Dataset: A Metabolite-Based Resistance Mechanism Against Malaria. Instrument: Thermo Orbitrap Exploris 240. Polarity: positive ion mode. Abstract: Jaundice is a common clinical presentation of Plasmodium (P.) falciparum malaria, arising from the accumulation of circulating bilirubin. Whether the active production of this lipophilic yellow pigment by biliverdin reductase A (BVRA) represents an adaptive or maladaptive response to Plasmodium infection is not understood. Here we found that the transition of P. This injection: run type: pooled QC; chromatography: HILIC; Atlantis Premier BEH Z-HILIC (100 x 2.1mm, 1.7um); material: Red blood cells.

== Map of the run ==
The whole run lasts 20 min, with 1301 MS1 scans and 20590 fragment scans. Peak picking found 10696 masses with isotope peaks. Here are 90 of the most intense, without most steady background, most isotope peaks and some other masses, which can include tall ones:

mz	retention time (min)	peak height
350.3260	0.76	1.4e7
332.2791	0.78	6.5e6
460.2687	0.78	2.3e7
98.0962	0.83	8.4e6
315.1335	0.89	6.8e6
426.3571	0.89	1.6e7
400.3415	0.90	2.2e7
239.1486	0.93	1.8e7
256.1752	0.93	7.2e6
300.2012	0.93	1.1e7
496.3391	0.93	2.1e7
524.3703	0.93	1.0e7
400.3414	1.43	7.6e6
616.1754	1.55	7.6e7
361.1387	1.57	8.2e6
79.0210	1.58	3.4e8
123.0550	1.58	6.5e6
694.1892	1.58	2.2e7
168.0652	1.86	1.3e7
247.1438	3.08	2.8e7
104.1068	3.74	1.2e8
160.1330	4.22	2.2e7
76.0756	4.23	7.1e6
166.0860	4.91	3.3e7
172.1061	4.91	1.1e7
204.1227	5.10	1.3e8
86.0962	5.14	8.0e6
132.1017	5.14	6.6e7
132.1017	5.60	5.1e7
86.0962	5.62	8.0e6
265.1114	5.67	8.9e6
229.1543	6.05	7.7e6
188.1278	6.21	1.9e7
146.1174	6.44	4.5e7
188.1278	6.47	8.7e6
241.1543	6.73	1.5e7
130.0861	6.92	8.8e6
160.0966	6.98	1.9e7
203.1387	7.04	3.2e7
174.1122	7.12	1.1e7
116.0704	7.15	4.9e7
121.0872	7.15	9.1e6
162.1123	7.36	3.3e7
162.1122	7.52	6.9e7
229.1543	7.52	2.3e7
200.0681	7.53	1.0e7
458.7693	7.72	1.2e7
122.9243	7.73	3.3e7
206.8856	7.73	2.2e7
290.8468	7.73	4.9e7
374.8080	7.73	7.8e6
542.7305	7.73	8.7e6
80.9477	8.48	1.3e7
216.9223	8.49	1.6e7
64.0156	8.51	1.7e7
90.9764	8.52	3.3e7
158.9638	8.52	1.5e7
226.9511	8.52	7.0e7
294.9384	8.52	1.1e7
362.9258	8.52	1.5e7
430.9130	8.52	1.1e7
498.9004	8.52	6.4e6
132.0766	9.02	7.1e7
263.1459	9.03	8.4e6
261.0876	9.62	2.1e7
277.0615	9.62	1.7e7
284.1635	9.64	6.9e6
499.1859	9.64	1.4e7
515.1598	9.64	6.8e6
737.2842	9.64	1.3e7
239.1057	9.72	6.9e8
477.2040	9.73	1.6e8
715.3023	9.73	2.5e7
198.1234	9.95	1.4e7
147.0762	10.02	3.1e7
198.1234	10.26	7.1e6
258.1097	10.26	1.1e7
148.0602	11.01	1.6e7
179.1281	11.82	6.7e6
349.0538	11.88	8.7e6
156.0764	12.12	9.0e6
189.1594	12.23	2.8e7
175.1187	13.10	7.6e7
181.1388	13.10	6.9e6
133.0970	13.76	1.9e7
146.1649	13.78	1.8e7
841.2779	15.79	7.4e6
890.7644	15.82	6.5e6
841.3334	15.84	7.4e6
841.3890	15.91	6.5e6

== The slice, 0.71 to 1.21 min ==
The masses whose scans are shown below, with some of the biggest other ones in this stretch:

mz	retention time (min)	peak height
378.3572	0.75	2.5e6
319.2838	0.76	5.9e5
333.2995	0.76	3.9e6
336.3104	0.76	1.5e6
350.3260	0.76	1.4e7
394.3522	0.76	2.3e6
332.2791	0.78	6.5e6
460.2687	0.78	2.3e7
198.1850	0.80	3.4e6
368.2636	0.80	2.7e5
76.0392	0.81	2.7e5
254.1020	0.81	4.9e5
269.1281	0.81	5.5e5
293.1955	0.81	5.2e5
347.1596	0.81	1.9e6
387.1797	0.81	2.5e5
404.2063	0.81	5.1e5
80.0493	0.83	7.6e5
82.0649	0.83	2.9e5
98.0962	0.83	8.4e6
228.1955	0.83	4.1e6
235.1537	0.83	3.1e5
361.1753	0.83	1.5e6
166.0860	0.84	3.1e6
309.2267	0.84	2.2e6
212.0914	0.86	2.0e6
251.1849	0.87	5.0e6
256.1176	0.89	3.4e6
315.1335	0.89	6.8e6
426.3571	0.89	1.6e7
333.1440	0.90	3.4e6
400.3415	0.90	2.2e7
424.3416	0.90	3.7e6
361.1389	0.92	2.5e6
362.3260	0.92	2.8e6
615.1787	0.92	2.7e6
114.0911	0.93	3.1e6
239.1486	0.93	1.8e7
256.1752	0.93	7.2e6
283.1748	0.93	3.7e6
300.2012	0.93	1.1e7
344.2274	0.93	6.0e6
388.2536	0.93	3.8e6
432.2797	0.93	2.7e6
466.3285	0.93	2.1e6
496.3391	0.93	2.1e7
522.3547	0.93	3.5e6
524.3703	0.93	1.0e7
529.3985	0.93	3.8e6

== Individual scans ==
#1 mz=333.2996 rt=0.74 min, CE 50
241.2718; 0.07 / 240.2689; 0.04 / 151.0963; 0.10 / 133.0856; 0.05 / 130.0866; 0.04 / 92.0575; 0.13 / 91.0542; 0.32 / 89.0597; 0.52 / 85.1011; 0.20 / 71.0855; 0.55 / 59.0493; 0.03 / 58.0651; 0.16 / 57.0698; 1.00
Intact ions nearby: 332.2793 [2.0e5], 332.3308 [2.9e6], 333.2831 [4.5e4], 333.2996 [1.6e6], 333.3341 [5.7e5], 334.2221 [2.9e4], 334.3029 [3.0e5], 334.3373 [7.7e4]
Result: Tentatively 2-[2-(2-tridecoxyethoxy)ethoxy]ethanol, CCCCCCCCCCCCCOCCOCCOCCO or a related isomer (C19H40O4, [M+H]+). Confidence 0.57. Class: Organooxygen compounds.
Annotated peaks: 57.0698 = C4H9+ | 71.0855 = C5H11+ | 85.1011 = C6H13+ | 91.0542 = C7H7+ | 151.0963 = C6H15O4+

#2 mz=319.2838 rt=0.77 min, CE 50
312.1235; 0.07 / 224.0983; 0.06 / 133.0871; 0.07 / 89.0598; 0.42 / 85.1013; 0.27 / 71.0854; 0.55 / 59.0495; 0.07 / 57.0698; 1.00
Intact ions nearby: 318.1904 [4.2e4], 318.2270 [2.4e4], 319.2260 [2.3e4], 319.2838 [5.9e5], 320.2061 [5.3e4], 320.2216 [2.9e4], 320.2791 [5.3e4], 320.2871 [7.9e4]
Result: C18H38O4, seen as [M+H]+. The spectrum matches Triethylene Glycol Monododecyl Ether, CCCCCCCCCCCCOCCOCCOCCO (MSI level 2). Branching and double-bond position are not determined by this spectrum.
Annotated peaks: 57.0698 = C4H9+ | 59.0495 = C3H7O+ | 71.0854 = C5H11+ | 85.1013 = C6H13+

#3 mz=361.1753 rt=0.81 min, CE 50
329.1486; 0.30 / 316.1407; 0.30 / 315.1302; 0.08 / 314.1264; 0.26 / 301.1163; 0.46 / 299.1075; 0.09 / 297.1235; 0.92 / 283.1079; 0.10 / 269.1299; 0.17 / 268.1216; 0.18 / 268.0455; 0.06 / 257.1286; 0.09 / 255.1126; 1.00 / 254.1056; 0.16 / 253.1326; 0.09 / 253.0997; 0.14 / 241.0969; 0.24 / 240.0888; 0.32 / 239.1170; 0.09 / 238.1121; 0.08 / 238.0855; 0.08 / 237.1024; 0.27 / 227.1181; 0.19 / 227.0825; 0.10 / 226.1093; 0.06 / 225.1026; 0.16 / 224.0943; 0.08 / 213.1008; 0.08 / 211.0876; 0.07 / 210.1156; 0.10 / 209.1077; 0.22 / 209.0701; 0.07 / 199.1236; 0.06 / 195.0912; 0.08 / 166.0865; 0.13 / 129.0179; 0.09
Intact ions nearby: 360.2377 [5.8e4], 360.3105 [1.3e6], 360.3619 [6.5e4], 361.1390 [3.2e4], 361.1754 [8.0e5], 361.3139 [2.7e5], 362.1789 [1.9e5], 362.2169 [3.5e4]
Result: Likely formula C19H24N2O5 ([M+H]+, ion C19H25N2O5+). Confidence 0.89.
Annotated peaks: 129.0179 = C5H5O4+ | 166.0865 = C9H12NO2+ | 195.0912 = C13H11N2+ | 199.1236 = C13H15N2+ | 209.1077 = C14H13N2+ | 210.1156 = C14H14N2+• | 225.1026 = C14H13N2O+ | 227.1181 = C14H15N2O+ | 239.1170 = C15H15N2O+ | 240.0888 = C14H12N2O2+• | 241.0969 = C14H13N2O2+ | 253.1326 = C16H17N2O+ | 254.1056 = C15H14N2O2+• | 255.1126 = C15H15N2O2+ | 257.1286 = C15H17N2O2+ | 283.1079 = C16H15N2O3+ | 297.1235 = C17H17N2O3+ | 314.1264 = C17H18N2O4+• | 316.1407 = C17H20N2O4+• | 329.1486 = C18H21N2O4+

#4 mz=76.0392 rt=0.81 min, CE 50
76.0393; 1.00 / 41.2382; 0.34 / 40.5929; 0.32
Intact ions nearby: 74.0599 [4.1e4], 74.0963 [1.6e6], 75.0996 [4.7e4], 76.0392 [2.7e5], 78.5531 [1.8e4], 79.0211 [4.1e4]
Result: Tentative composition C2H6NO2+. This scan alone may not settle the call.

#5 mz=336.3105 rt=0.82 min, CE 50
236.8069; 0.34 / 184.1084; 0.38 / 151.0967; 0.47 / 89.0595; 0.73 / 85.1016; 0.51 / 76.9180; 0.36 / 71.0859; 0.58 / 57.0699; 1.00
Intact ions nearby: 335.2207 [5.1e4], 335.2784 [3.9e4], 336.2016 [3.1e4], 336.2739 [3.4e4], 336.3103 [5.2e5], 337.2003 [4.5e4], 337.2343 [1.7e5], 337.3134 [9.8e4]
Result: Elutes with scan 2, and together they fit one molecule, C18H38O4, as [M+H]+ there and [M+NH4]+ here. Likely Triethylene Glycol Monododecyl Ether, CCCCCCCCCCCCOCCOCCOCCO or a close isomer (C18H38O4, [M+NH4]+). Confidence 0.75. Class: Organooxygen compounds.
Annotated peaks: 57.0699 = C4H9+ | 71.0859 = C5H11+ | 85.1016 = C6H13+ | 151.0967 = C6H15O4+

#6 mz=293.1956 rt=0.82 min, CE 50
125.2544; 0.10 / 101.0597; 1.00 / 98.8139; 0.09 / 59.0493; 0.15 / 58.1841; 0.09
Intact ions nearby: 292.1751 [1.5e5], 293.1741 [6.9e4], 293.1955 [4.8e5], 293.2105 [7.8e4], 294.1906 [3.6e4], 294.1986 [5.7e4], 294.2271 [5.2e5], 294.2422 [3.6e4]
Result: Composition C14H29O6+; not identified further. Confidence 0.99.
Annotated peaks: 59.0493 = C3H7O+ | 101.0597 = C5H9O2+

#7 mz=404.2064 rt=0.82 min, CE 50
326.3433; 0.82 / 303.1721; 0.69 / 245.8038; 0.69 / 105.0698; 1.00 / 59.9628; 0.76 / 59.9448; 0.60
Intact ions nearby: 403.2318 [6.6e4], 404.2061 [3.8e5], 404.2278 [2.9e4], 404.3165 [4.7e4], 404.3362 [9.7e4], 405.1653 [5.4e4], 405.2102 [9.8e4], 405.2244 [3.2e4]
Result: Tentative composition C22H30NO6+. This scan alone may not settle the call. Some main peaks are unassigned, so the spectrum may be mixed.

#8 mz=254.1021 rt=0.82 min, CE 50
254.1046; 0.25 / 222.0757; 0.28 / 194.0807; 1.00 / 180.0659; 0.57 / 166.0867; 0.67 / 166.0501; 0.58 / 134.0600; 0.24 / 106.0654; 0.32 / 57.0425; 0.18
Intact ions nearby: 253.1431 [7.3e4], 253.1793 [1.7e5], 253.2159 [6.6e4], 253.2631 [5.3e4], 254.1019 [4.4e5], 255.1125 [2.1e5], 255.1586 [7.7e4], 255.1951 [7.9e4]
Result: Likely formula C12H15NO5 ([M+H]+, ion C12H16NO5+). Confidence 0.89.
Annotated peaks: 106.0654 = C7H8N+ | 134.0600 = C8H8NO+ | 166.0501 = C8H8NO3+ | 166.0867 = C9H12NO2+ | 180.0659 = C9H10NO3+ | 194.0807 = C10H12NO3+ | 222.0757 = C11H12NO4+ | 254.1046 = C12H16NO5+ precursor

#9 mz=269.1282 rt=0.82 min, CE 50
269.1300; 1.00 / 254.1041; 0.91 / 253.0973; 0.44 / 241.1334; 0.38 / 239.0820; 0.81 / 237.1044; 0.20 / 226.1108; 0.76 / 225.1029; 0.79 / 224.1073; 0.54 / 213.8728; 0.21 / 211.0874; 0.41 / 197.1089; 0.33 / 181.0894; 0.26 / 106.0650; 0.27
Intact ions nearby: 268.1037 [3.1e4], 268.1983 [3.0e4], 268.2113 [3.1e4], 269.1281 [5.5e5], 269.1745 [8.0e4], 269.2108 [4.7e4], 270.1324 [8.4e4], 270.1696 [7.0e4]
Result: Mass differences fit CO to 241.1334, CH3NO to 224.1073. Fragments with one fitting formula: 106.0650 C7H8N+. No confident formula. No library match.

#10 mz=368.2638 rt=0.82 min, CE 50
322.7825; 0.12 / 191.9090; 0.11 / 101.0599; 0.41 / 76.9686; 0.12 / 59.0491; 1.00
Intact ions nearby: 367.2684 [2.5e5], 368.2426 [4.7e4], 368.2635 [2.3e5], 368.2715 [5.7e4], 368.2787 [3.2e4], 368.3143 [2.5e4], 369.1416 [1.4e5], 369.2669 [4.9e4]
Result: Tentative composition C17H38NO7+. Confidence 0.71.
Annotated peaks: 59.0491 = C3H7O+ | 101.0599 = C5H9O2+

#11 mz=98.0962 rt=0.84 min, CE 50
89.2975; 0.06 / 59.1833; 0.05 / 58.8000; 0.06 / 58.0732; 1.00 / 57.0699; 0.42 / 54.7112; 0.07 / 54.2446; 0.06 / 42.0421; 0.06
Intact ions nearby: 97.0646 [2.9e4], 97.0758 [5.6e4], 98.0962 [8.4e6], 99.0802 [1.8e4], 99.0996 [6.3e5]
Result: Tentative composition C6H12N+. Some main peaks are unassigned, so the spectrum may be mixed.

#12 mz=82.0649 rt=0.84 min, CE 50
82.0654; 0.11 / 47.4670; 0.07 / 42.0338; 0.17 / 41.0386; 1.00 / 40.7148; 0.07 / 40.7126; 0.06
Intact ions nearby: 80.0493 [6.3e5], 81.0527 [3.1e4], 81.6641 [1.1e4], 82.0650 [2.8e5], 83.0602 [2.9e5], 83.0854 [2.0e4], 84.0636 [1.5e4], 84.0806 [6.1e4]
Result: Composition C5H8N+; not identified further. May be an in-source fragment. Confidence 0.98.
Annotated peaks: 41.0386 = C3H5+ | 42.0338 = C2H4N+ | 82.0654 = C5H8N+ precursor

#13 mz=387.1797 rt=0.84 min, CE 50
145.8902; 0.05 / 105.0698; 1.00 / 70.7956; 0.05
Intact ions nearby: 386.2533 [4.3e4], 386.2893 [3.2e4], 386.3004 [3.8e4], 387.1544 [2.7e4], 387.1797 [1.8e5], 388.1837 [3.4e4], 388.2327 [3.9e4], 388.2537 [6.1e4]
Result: Likely formula C22H26O6 ([M+H]+, ion C22H27O6+). This scan alone may not settle the call. Confidence 0.77.
Annotated peaks: 105.0698 = C8H9+
Structure candidates for C22H26O6 [M+H]+, most likely first: 0.42 Cc1ccc(C2OC3COC(c4ccc(C)cc4)OC3C(C(O)CO)O2)cc1 | 0.06 Cc1ccccc1C1OC2COC(c3ccccc3C)OC2C(C(O)CO)O1 | 0.03 Cc1ccc(C2OCC(C3OC(c4ccc(C)cc4)OC3C(O)CO)O2)cc1 | 0.03 Cc1ccc(C2OCC(C(O)C(O)C3COC(c4ccc(C)cc4)O3)O2)cc1 | 0.46 not listed

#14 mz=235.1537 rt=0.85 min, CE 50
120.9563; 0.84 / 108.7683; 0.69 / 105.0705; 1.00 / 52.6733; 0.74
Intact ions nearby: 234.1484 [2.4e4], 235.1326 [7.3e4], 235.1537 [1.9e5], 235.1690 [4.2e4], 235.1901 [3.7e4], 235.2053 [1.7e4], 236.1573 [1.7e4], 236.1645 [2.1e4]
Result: Tentative composition C11H23O5+. This scan alone may not settle the call. Some main peaks are unassigned, so the spectrum may be mixed.

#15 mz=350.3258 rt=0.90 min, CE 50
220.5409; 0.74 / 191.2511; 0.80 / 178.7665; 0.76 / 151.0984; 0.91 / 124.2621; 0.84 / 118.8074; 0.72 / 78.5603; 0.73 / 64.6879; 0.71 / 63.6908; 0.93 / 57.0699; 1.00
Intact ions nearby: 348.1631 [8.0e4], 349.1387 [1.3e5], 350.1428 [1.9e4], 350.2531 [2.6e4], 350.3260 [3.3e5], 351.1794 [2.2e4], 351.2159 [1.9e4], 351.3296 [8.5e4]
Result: Comes out with scan 1, and together they fit one molecule, C19H40O4, as [M+H]+ there and [M+NH4]+ here. That would make the ion C19H44NO4+.

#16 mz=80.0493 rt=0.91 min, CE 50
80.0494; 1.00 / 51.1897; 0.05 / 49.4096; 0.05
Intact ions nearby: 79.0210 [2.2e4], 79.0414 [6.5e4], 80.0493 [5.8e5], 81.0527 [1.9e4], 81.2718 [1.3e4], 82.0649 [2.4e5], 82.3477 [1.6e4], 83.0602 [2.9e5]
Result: Composition C5H6N+; not identified further. May be an in-source fragment.

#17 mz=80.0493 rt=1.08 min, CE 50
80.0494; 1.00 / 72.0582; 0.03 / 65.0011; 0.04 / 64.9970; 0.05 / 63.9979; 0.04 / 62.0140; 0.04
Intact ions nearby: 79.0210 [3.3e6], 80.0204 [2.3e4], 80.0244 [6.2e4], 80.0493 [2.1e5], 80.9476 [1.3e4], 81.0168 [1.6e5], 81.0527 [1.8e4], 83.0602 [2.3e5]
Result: Tentative composition C5H6N+. This scan alone may not settle the call.

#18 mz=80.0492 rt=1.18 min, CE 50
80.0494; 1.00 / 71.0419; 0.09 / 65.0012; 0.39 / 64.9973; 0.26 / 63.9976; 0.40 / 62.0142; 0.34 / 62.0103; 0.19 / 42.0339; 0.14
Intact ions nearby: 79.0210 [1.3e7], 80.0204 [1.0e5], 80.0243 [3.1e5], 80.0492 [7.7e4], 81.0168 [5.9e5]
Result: Tentative composition C5H6N+. May be an in-source fragment. The spectrum may be mixed.

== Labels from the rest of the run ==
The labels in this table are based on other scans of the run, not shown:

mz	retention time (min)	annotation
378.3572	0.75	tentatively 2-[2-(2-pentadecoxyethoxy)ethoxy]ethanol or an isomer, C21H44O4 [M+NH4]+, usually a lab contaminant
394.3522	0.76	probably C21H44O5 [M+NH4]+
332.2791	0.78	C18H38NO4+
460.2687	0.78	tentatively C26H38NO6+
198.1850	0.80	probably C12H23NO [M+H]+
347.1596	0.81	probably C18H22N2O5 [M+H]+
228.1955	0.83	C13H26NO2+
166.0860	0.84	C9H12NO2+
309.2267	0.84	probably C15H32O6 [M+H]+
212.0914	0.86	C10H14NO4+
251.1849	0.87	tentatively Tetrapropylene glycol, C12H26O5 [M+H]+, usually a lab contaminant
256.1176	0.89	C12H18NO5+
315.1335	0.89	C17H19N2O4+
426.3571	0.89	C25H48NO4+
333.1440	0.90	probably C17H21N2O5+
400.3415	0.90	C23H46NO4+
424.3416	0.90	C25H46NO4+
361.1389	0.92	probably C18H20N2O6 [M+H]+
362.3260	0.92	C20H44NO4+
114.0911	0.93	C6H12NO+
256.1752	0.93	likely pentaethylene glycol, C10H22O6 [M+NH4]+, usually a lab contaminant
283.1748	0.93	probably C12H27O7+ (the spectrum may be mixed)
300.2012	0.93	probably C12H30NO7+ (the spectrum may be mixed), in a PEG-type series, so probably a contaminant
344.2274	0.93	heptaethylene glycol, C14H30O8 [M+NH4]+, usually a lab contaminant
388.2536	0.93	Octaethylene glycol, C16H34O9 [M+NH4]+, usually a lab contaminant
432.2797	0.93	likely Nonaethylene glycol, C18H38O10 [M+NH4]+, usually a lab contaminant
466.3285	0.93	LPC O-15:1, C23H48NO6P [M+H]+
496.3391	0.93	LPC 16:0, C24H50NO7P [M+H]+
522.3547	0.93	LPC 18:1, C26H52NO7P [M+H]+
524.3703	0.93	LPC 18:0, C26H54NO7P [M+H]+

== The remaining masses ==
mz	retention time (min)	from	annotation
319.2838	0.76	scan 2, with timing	probably [M+H]+ of the molecule that gives 336.3104 (likely Triethylene Glycol Monododecyl Ether or an isomer), usually a lab contaminant
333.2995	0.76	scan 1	tentatively 2-[2-(2-tridecoxyethoxy)ethoxy]ethanol or an isomer, C19H40O4 [M+H]+, usually a lab contaminant
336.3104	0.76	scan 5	likely Triethylene Glycol Monododecyl Ether or an isomer, C18H38O4 [M+NH4]+, usually a lab contaminant
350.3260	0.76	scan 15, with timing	probably [M+NH4]+ of the molecule that gives 333.2995 (tentatively 2-[2-(2-tridecoxyethoxy)ethoxy]ethanol or an isomer), usually a lab contaminant
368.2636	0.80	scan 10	tentatively C17H38NO7+
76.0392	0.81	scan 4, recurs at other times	tentatively C2H6NO2+ (perhaps background, or a peak's tail)
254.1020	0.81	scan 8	probably C12H15NO5 [M+H]+
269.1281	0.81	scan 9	unknown
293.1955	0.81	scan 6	C14H29O6+
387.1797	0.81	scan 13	probably C22H26O6 [M+H]+
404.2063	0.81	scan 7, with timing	probably [M+NH4]+ of the molecule that gives 387.1797 (C22H26O6)
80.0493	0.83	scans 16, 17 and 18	probably C5H6N+
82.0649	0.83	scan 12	C5H8N+
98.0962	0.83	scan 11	tentatively C6H12N+ (the spectrum may be mixed)
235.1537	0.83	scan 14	tentatively C11H23O5+ (the spectrum may be mixed)
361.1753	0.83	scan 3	probably C19H24N2O5 [M+H]+
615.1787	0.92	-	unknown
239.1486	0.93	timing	probably [M+H]+ of the molecule that gives 256.1752 (likely pentaethylene glycol), usually a lab contaminant
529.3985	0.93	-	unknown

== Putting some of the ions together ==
- At 0.76 min, 2 masses probably come from one molecule, likely Triethylene Glycol Monododecyl Ether or an isomer (C18H38O4), usually a lab contaminant: 336.3104 [M+NH4]+ and 319.2838 [M+H]+.
- At 0.76 min, 2 masses probably come from one molecule, tentatively 2-[2-(2-tridecoxyethoxy)ethoxy]ethanol or an isomer (C19H40O4), usually a lab contaminant: 333.2995 [M+H]+ and 350.3260 [M+NH4]+.
- At 0.81 min, 2 masses probably come from one molecule, C22H26O6: 387.1797 [M+H]+ and 404.2063 [M+NH4]+.
- At 0.93 min, 2 masses probably come from one molecule, likely pentaethylene glycol (C10H22O6), usually a lab contaminant: 256.1752 [M+NH4]+ and 239.1486 [M+H]+.